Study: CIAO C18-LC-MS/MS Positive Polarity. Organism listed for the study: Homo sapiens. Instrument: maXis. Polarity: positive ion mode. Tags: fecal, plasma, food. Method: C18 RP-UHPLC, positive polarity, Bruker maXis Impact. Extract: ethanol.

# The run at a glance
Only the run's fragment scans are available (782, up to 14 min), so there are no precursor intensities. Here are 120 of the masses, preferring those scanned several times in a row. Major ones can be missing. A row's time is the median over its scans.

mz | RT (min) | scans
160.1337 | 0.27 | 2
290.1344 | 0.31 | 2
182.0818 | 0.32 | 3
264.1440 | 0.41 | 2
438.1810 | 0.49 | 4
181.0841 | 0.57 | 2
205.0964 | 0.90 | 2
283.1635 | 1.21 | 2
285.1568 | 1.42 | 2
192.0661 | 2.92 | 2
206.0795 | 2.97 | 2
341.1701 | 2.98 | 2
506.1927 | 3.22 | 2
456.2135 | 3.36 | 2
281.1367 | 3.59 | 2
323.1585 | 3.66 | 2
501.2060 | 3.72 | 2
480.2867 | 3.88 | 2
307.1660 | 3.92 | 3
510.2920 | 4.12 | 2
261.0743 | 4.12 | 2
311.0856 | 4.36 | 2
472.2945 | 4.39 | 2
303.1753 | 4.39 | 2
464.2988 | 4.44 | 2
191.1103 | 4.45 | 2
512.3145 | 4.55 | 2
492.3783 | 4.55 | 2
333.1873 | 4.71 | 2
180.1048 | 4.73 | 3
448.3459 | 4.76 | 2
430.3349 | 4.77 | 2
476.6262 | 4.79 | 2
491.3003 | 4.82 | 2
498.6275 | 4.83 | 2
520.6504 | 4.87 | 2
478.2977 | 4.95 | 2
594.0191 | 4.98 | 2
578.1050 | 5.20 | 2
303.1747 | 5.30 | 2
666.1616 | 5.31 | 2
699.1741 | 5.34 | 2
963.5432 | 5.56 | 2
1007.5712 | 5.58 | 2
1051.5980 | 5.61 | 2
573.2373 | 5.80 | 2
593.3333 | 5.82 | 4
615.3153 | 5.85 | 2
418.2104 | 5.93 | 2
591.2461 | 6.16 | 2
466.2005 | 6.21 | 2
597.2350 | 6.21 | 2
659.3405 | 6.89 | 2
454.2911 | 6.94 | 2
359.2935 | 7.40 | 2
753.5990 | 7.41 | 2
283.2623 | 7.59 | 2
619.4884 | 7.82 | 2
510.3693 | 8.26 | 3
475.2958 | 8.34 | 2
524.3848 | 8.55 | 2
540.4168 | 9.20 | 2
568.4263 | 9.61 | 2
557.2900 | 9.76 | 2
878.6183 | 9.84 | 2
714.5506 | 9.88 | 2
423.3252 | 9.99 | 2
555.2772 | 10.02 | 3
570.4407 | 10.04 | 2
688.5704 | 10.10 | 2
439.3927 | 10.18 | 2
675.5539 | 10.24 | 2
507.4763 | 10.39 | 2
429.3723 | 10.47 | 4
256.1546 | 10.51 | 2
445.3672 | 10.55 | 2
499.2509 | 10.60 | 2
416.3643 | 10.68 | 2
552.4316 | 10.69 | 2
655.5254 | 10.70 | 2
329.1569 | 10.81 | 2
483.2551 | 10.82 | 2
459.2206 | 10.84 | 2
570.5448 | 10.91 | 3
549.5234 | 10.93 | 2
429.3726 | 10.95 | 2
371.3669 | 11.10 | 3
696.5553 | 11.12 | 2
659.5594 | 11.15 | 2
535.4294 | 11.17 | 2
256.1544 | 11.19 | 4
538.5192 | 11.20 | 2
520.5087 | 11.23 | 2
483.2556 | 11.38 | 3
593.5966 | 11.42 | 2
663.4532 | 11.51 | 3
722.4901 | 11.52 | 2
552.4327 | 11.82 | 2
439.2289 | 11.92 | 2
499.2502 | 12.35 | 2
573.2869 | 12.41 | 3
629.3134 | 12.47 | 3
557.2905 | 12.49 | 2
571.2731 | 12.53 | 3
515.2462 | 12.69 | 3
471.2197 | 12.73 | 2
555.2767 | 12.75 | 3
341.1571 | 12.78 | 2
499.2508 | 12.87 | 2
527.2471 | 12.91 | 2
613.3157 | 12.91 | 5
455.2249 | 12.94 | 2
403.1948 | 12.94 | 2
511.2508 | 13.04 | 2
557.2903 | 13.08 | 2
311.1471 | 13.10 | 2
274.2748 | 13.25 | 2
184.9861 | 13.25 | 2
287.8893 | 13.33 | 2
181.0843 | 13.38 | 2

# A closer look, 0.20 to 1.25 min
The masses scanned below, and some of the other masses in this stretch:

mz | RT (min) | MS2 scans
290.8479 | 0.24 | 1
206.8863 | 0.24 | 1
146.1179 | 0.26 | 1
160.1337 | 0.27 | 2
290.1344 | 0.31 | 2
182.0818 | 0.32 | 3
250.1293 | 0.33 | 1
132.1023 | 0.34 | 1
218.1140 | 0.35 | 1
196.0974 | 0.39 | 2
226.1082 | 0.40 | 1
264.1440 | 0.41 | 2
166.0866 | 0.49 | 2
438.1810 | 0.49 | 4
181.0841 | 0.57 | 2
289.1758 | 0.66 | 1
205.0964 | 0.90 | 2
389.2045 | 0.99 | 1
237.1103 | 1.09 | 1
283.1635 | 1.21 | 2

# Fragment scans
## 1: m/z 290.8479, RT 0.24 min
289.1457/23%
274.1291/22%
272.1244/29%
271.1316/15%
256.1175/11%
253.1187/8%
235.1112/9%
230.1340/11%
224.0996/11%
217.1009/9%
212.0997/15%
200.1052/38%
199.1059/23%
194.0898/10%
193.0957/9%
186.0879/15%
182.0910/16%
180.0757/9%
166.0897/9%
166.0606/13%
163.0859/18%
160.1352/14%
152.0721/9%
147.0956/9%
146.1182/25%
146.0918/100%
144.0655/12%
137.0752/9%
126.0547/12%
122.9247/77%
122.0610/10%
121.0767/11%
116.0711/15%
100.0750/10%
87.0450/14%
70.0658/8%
Fragments with one fitting formula: 87.0450 C4H7O2+, 70.0658 C4H8N+.

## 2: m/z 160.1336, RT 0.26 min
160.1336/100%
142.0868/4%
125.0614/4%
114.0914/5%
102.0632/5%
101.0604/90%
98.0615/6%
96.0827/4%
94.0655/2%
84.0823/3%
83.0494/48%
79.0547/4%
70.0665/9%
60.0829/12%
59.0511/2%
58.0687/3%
The ion is C8H18NO2+.
Peak assignments:
160.1336 C8H18NO2+ (precursor)
114.0914 C6H12NO+
101.0604 C5H9O2+
98.0615 C5H8NO+
83.0494 C5H7O+
79.0547 C6H7+
70.0665 C4H8N+

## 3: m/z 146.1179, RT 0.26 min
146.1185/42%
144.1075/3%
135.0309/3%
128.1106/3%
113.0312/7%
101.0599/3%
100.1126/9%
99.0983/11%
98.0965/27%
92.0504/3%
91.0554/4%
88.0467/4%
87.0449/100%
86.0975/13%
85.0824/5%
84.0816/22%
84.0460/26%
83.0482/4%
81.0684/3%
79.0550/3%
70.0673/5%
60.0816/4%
The ion is C7H16NO2+. A better scan would help confirm this.
Peak assignments:
146.1185 C7H16NO2+ (precursor)
100.1126 C6H14N+
98.0965 C6H12N+
87.0449 C4H7O2+
86.0975 C5H12N+
84.0816 C5H10N+
84.0460 C4H6NO+
60.0816 C3H10N+

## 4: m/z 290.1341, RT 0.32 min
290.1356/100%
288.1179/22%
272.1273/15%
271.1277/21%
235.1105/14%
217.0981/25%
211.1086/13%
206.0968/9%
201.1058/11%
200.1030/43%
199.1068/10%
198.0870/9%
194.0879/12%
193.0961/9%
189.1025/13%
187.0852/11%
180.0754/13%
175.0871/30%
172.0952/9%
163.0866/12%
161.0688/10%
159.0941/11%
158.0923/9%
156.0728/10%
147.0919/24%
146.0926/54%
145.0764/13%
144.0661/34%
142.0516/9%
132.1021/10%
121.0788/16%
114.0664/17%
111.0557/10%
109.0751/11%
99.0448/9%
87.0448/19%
Formula candidates: C11H20N3O6+ 0.73. If right, neutral C11H19N3O6, [M+H]+. Under C11H20N3O6+: peaks explained: 211.1086 C10H15N2O3+, 200.1030 C8H14N3O3+, 199.1068 C9H15N2O3+, 198.0870 C8H12N3O3+, 193.0961 C10H13N2O2+, 180.0754 C8H10N3O2+, 175.0871 C10H11N2O+, 172.0952 C8H14NO3+, 163.0866 C9H11N2O+, 158.0923 C6H12N3O2+, 147.0919 C9H11N2+, 146.0926 C5H12N3O2+, 145.0764 C9H9N2+, 144.0661 C6H10NO3+, 132.1021 C6H14NO2+, 114.0664 C4H8N3O+, 111.0557 C5H7N2O+, 109.0751 C6H9N2+, 99.0448 C5H7O2+, 87.0448 C4H7O2+. Precursor loses C5H8O4 to 158.0923.

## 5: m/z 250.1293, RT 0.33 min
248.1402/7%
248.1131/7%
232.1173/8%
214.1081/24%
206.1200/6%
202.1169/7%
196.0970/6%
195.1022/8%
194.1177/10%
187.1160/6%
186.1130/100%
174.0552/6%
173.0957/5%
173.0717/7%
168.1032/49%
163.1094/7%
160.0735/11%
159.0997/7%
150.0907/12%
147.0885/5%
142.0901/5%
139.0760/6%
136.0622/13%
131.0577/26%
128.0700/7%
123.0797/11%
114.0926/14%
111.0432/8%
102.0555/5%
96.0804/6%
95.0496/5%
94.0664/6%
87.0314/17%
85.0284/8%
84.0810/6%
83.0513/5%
Best ion formula, uncertain: C10H20NO6+.
Possible structures for C10H19NO6 [M+H]+ (probability):
Conagenin, CC(O)C(C)C(O)C(=O)NC(C)(CO)C(=O)O, p=10%
something else, p=90%
Peak assignments:
232.1173 C10H18NO5+
214.1081 C10H16NO4+
196.0970 C10H14NO3+
186.1130 C9H16NO3+
168.1032 C9H14NO2+
159.0997 C8H15O3+
150.0907 C9H12NO+
139.0760 C8H11O2+
128.0700 C6H10NO2+
114.0926 C6H12NO+
111.0432 C6H7O2+
102.0555 C4H8NO2+
96.0804 C6H10N+
95.0496 C6H7O+
94.0664 C6H8N+
85.0284 C4H5O2+
84.0810 C5H10N+

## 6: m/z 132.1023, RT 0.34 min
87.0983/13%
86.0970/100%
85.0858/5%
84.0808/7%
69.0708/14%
Likely Isoleucine, CCC(C)C(N)C(=O)O or a close isomer (C6H13NO2, [M+H]+). Class: Carboxylic acids and derivatives.
Peak assignments:
86.0970 C5H12N+
84.0808 C5H10N+
69.0708 C5H9+

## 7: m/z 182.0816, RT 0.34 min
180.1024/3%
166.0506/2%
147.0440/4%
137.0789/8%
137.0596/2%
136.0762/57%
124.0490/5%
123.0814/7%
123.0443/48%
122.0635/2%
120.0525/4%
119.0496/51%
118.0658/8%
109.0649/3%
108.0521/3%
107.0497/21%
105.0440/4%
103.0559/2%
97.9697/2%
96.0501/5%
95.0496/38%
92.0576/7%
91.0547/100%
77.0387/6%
Tyrosine, C9H11NO3, [M+H]+, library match (level 2). SMILES NC(Cc1ccc(O)cc1)C(=O)O. Class: Organic acids and derivatives > Carboxylic acids and derivatives.
Peak assignments:
147.0440 C9H7O2+
136.0762 C8H10NO+ tyrosine immonium
119.0496 C8H7O+
118.0658 C8H8N+
109.0649 C7H9O+ (piece *Cc1ccc(O)cc1)
107.0497 C7H7O+ hydroxybenzyl
103.0559 C8H7+
95.0496 C6H7O+ (piece *c1ccc(O)cc1)
91.0547 C7H7+ benzyl/tropylium
77.0387 C6H5+ phenyl

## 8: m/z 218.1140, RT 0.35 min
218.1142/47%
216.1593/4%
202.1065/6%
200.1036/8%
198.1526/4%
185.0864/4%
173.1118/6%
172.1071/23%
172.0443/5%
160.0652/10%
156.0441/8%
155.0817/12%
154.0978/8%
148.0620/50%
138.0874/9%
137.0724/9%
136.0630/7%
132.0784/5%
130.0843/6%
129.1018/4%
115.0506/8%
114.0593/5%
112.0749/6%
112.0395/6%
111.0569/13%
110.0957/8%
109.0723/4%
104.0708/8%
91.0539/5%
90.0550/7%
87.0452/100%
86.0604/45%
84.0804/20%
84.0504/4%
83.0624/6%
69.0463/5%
C8H16N3O4+; most likely C8H15N3O4 as [M+H]+. No structure assigned.
Peak assignments:
218.1142 C8H16N3O4+ (precursor)
200.1036 C8H14N3O3+
172.1071 C7H14N3O2+
155.0817 C7H11N2O2+
154.0978 C7H12N3O+
148.0620 C5H10NO4+
138.0874 C3H12N3O3+
129.1018 C6H13N2O+
115.0506 C4H7N2O2+
112.0749 C6H10NO+
112.0395 C5H6NO2+
111.0569 C5H7N2O+
110.0957 C7H12N+
104.0708 C4H10NO2+
91.0539 C7H7+
90.0550 C3H8NO2+
87.0452 C4H7O2+
86.0604 C4H8NO+
84.0804 C5H10N+
69.0463 C3H5N2+

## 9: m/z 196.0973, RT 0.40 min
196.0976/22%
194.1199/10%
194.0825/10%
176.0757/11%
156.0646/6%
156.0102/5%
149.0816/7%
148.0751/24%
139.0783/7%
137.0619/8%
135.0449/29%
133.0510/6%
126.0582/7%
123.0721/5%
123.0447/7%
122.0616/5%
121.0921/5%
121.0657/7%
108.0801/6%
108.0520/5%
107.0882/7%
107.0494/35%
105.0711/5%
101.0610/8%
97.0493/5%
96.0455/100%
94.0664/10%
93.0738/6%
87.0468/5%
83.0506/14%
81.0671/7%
The ion is C10H14NO3+.
Peak assignments:
196.0976 C10H14NO3+ (precursor)
156.0646 C7H10NO3+
148.0751 C9H10NO+
135.0449 C8H7O2+
122.0616 C7H8NO+
121.0657 C8H9O+
108.0801 C7H10N+
107.0494 C7H7O+
105.0711 C8H9+
101.0610 C5H9O2+
96.0455 C5H6NO+
94.0664 C6H8N+
83.0506 C5H7O+

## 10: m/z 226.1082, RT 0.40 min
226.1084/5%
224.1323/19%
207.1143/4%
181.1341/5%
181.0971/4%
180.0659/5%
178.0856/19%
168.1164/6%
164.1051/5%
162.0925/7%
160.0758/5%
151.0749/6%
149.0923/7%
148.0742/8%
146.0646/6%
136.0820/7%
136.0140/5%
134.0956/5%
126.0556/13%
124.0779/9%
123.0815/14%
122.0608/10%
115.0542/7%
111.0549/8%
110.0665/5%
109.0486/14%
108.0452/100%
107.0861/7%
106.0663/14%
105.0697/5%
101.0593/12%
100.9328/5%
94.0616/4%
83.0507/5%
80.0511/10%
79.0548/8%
C11H16NO4+; most likely C11H15NO4 as [M+H]+. No structure assigned. A better scan would help confirm this.
Peak assignments:
226.1084 C11H16NO4+ (precursor)
180.0659 C9H10NO3+
178.0856 C10H12NO2+
162.0925 C10H12NO+
160.0758 C10H10NO+
151.0749 C9H11O2+
148.0742 C9H10NO+
134.0956 C9H12N+
126.0556 C6H8NO2+
122.0608 C7H8NO+
115.0542 C9H7+
108.0452 C6H6NO+
107.0861 C8H11+
106.0663 C7H8N+
105.0697 C8H9+
101.0593 C5H9O2+
83.0507 C5H7O+
80.0511 C5H6N+
79.0548 C6H7+

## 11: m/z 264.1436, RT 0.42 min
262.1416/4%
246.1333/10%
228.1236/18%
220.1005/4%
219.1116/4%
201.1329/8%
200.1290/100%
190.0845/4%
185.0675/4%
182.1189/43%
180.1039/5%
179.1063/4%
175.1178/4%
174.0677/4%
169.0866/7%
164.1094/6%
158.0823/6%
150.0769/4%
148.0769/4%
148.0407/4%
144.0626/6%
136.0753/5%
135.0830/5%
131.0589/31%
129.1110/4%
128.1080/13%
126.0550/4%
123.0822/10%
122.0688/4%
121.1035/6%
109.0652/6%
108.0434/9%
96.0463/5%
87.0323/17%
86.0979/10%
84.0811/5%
C11H22NO6+; most likely C11H21NO6 as [M+H]+. No structure assigned. Class: Carboxylic acids and derivatives.
Possible structures for C11H21NO6 [M+H]+ (probability):
CC(C)CC(NCC(=O)C(O)C(O)CO)C(=O)O, p=19%
CC(C)CC(NCC1(O)OCC(O)C1O)C(=O)O (in silico), p=16%
something else, p=65%
Peak assignments:
246.1333 C11H20NO5+
228.1236 C11H18NO4+
200.1290 C10H18NO3+
182.1189 C10H16NO2+
169.0866 C9H13O3+
158.0823 C7H12NO3+
150.0769 C5H12NO4+
136.0753 C8H10NO+
128.1080 C7H14NO+
126.0550 C6H8NO2+
109.0652 C7H9O+
108.0434 C6H6NO+
86.0979 C5H12N+
84.0811 C5H10N+

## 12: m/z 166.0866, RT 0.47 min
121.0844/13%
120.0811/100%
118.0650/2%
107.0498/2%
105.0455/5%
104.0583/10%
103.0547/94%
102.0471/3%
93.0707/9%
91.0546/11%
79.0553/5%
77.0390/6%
Putatively Phenylalanine (C9H11NO2, [M+H]+): NC(Cc1ccccc1)C(=O)O. Belongs to Organic acids and derivatives / Carboxylic acids and derivatives.
Peak assignments:
120.0811 C8H10N+ phenylalanine immonium
103.0547 C8H7+
93.0707 C7H9+ (piece *Cc1ccccc1)
91.0546 C7H7+ benzyl/tropylium
79.0553 C6H7+ (piece *c1ccccc1)

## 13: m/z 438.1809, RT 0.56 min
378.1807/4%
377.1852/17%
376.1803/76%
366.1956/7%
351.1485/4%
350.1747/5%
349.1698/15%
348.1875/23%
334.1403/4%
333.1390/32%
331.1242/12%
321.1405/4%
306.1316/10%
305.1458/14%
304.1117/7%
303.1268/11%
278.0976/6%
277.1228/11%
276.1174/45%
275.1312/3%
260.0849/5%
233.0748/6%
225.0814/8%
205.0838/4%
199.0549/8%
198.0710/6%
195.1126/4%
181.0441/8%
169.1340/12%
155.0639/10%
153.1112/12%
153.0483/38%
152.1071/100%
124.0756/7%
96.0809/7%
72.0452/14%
Tentatively CN1CCc2nc(C(=O)NC3CC(C(=O)N(C)C)CCC3NC(=O)C(=O)O)sc2C1 (C19H27N5O5S, [M+H]+).
Possible structures for C19H27N5O5S [M+H]+ (probability):
CN1CCc2nc(C(=O)NC3CC(C(=O)N(C)C)CCC3NC(=O)C(=O)O)sc2C1, p=56%
CN1CCc2nc(C(=O)NC3CCC(C(=O)N(C)C)CC3NC(=O)C(=O)O)sc2C1 (in silico), p=4%
something else, p=40%
Peak assignments:
376.1803 C18H26N5O2S+
366.1956 C17H28N5O2S+
349.1698 C17H25N4O2S+
348.1875 C17H26N5OS+
333.1390 C16H21N4O2S+
331.1242 C16H19N4O2S+
305.1458 C15H21N4OS+
304.1117 C15H18N3O2S+
276.1174 C14H18N3OS+
260.0849 C13H14N3OS+
233.0748 C12H13N2OS+
195.1126 C10H15N2O2+
169.1340 C9H17N2O+
155.0639 C7H11N2S+
153.0483 C7H9N2S+
152.1071 C9H14NO+
124.0756 C7H10NO+
96.0809 C6H10N+
72.0452 C3H6NO+

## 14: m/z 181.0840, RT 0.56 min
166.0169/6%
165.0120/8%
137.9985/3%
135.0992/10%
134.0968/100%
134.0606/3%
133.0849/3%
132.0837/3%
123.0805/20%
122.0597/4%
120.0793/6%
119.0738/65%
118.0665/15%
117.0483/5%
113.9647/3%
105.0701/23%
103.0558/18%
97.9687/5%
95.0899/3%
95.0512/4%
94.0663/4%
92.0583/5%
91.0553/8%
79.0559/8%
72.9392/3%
Unknown.

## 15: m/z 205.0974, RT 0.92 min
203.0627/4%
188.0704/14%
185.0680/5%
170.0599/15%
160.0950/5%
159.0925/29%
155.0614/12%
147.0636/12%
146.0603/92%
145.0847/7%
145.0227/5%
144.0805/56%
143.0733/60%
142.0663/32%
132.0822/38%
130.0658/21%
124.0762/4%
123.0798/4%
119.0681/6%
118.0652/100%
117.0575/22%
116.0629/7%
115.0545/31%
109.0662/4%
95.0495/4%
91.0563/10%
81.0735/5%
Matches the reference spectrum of Tryptophan. Formula C11H12N2O2, ion [M+H]+, structure NC(Cc1c[nH]c2ccccc12)C(=O)O. Belongs to Indoles and derivatives.
Peak assignments:
188.0704 C11H10NO2+
170.0599 C11H8NO+
159.0925 C10H11N2+ tryptophan immonium
146.0603 C9H8NO+
144.0805 C10H10N+
142.0663 C10H8N+
132.0822 C9H10N+ (piece *Cc1c[nH]c2ccccc12)
130.0658 C9H8N+ indolylmethyl (quinolinium)
118.0652 C8H8N+ (piece *c1c[nH]c2ccccc12)
115.0545 C9H7+

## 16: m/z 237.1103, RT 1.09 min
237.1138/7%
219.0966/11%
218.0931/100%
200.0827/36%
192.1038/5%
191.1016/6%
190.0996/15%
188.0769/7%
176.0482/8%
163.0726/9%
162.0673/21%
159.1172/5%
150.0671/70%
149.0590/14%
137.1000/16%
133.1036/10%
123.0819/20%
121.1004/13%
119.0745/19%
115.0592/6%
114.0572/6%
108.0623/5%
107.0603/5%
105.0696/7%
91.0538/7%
Formula candidates: C13H17O4+ 0.88. If right, neutral C13H16O4, [M+H]+. Under C13H17O4+: assigned ions: 159.1172 C12H15+, 149.0590 C9H9O2+, 121.1004 C9H13+, 105.0696 C8H9+, 91.0538 C7H7+.

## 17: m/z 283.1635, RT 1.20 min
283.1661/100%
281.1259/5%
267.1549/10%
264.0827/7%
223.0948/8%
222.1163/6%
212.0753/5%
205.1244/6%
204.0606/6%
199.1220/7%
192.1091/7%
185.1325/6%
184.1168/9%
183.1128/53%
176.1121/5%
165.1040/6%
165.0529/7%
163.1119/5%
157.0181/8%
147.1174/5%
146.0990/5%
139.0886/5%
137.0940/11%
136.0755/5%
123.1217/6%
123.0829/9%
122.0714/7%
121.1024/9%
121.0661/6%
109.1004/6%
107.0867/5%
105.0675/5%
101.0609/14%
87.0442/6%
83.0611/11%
Formula candidates: C14H23N2O4+ 0.21. Fragments with one fitting formula: 121.1024 C9H13+, 107.0867 C8H11+, 87.0442 C4H7O2+, 83.0611 C4H7N2+.

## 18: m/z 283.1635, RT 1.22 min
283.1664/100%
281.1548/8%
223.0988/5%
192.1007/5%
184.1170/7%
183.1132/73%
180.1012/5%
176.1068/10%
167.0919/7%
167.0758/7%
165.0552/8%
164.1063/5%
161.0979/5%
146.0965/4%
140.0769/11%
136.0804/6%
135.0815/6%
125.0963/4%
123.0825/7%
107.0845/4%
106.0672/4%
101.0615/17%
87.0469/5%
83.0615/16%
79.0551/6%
Formula candidates: C14H23N2O4+ 0.26. Fragments with one fitting formula: 101.0615 C5H9O2+, 83.0615 C4H7N2+, 79.0551 C6H7+.

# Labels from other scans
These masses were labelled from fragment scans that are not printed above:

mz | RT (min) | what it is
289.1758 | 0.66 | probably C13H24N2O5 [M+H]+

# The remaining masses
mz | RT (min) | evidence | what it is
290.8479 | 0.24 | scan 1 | no label
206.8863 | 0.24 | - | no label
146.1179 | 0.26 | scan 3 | probably C7H16NO2+
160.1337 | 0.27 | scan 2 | C8H18NO2+
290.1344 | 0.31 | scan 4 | no label
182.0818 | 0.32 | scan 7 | putatively Tyrosine, C9H11NO3 [M+H]+
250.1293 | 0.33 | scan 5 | tentatively C10H20NO6+
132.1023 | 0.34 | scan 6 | likely Isoleucine or an isomer, C6H13NO2 [M+H]+
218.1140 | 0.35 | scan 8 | probably C8H15N3O4 [M+H]+
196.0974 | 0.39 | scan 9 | C10H14NO3+
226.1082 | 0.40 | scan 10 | probably C11H15NO4 [M+H]+
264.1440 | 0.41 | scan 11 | probably C11H21NO6 [M+H]+
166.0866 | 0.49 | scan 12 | putatively Phenylalanine, C9H11NO2 [M+H]+
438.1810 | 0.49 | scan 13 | tentatively CN1CCc2nc(C(=O)NC3CC(C(=O)N(C)C)CCC3NC(=O)C(=O)O)sc2C1, C19H27N5O5S [M+H]+
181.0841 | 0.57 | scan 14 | no label
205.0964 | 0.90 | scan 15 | putatively Tryptophan, C11H12N2O2 [M+H]+
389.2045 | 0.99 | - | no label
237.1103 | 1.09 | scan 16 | no label
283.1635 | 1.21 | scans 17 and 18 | no label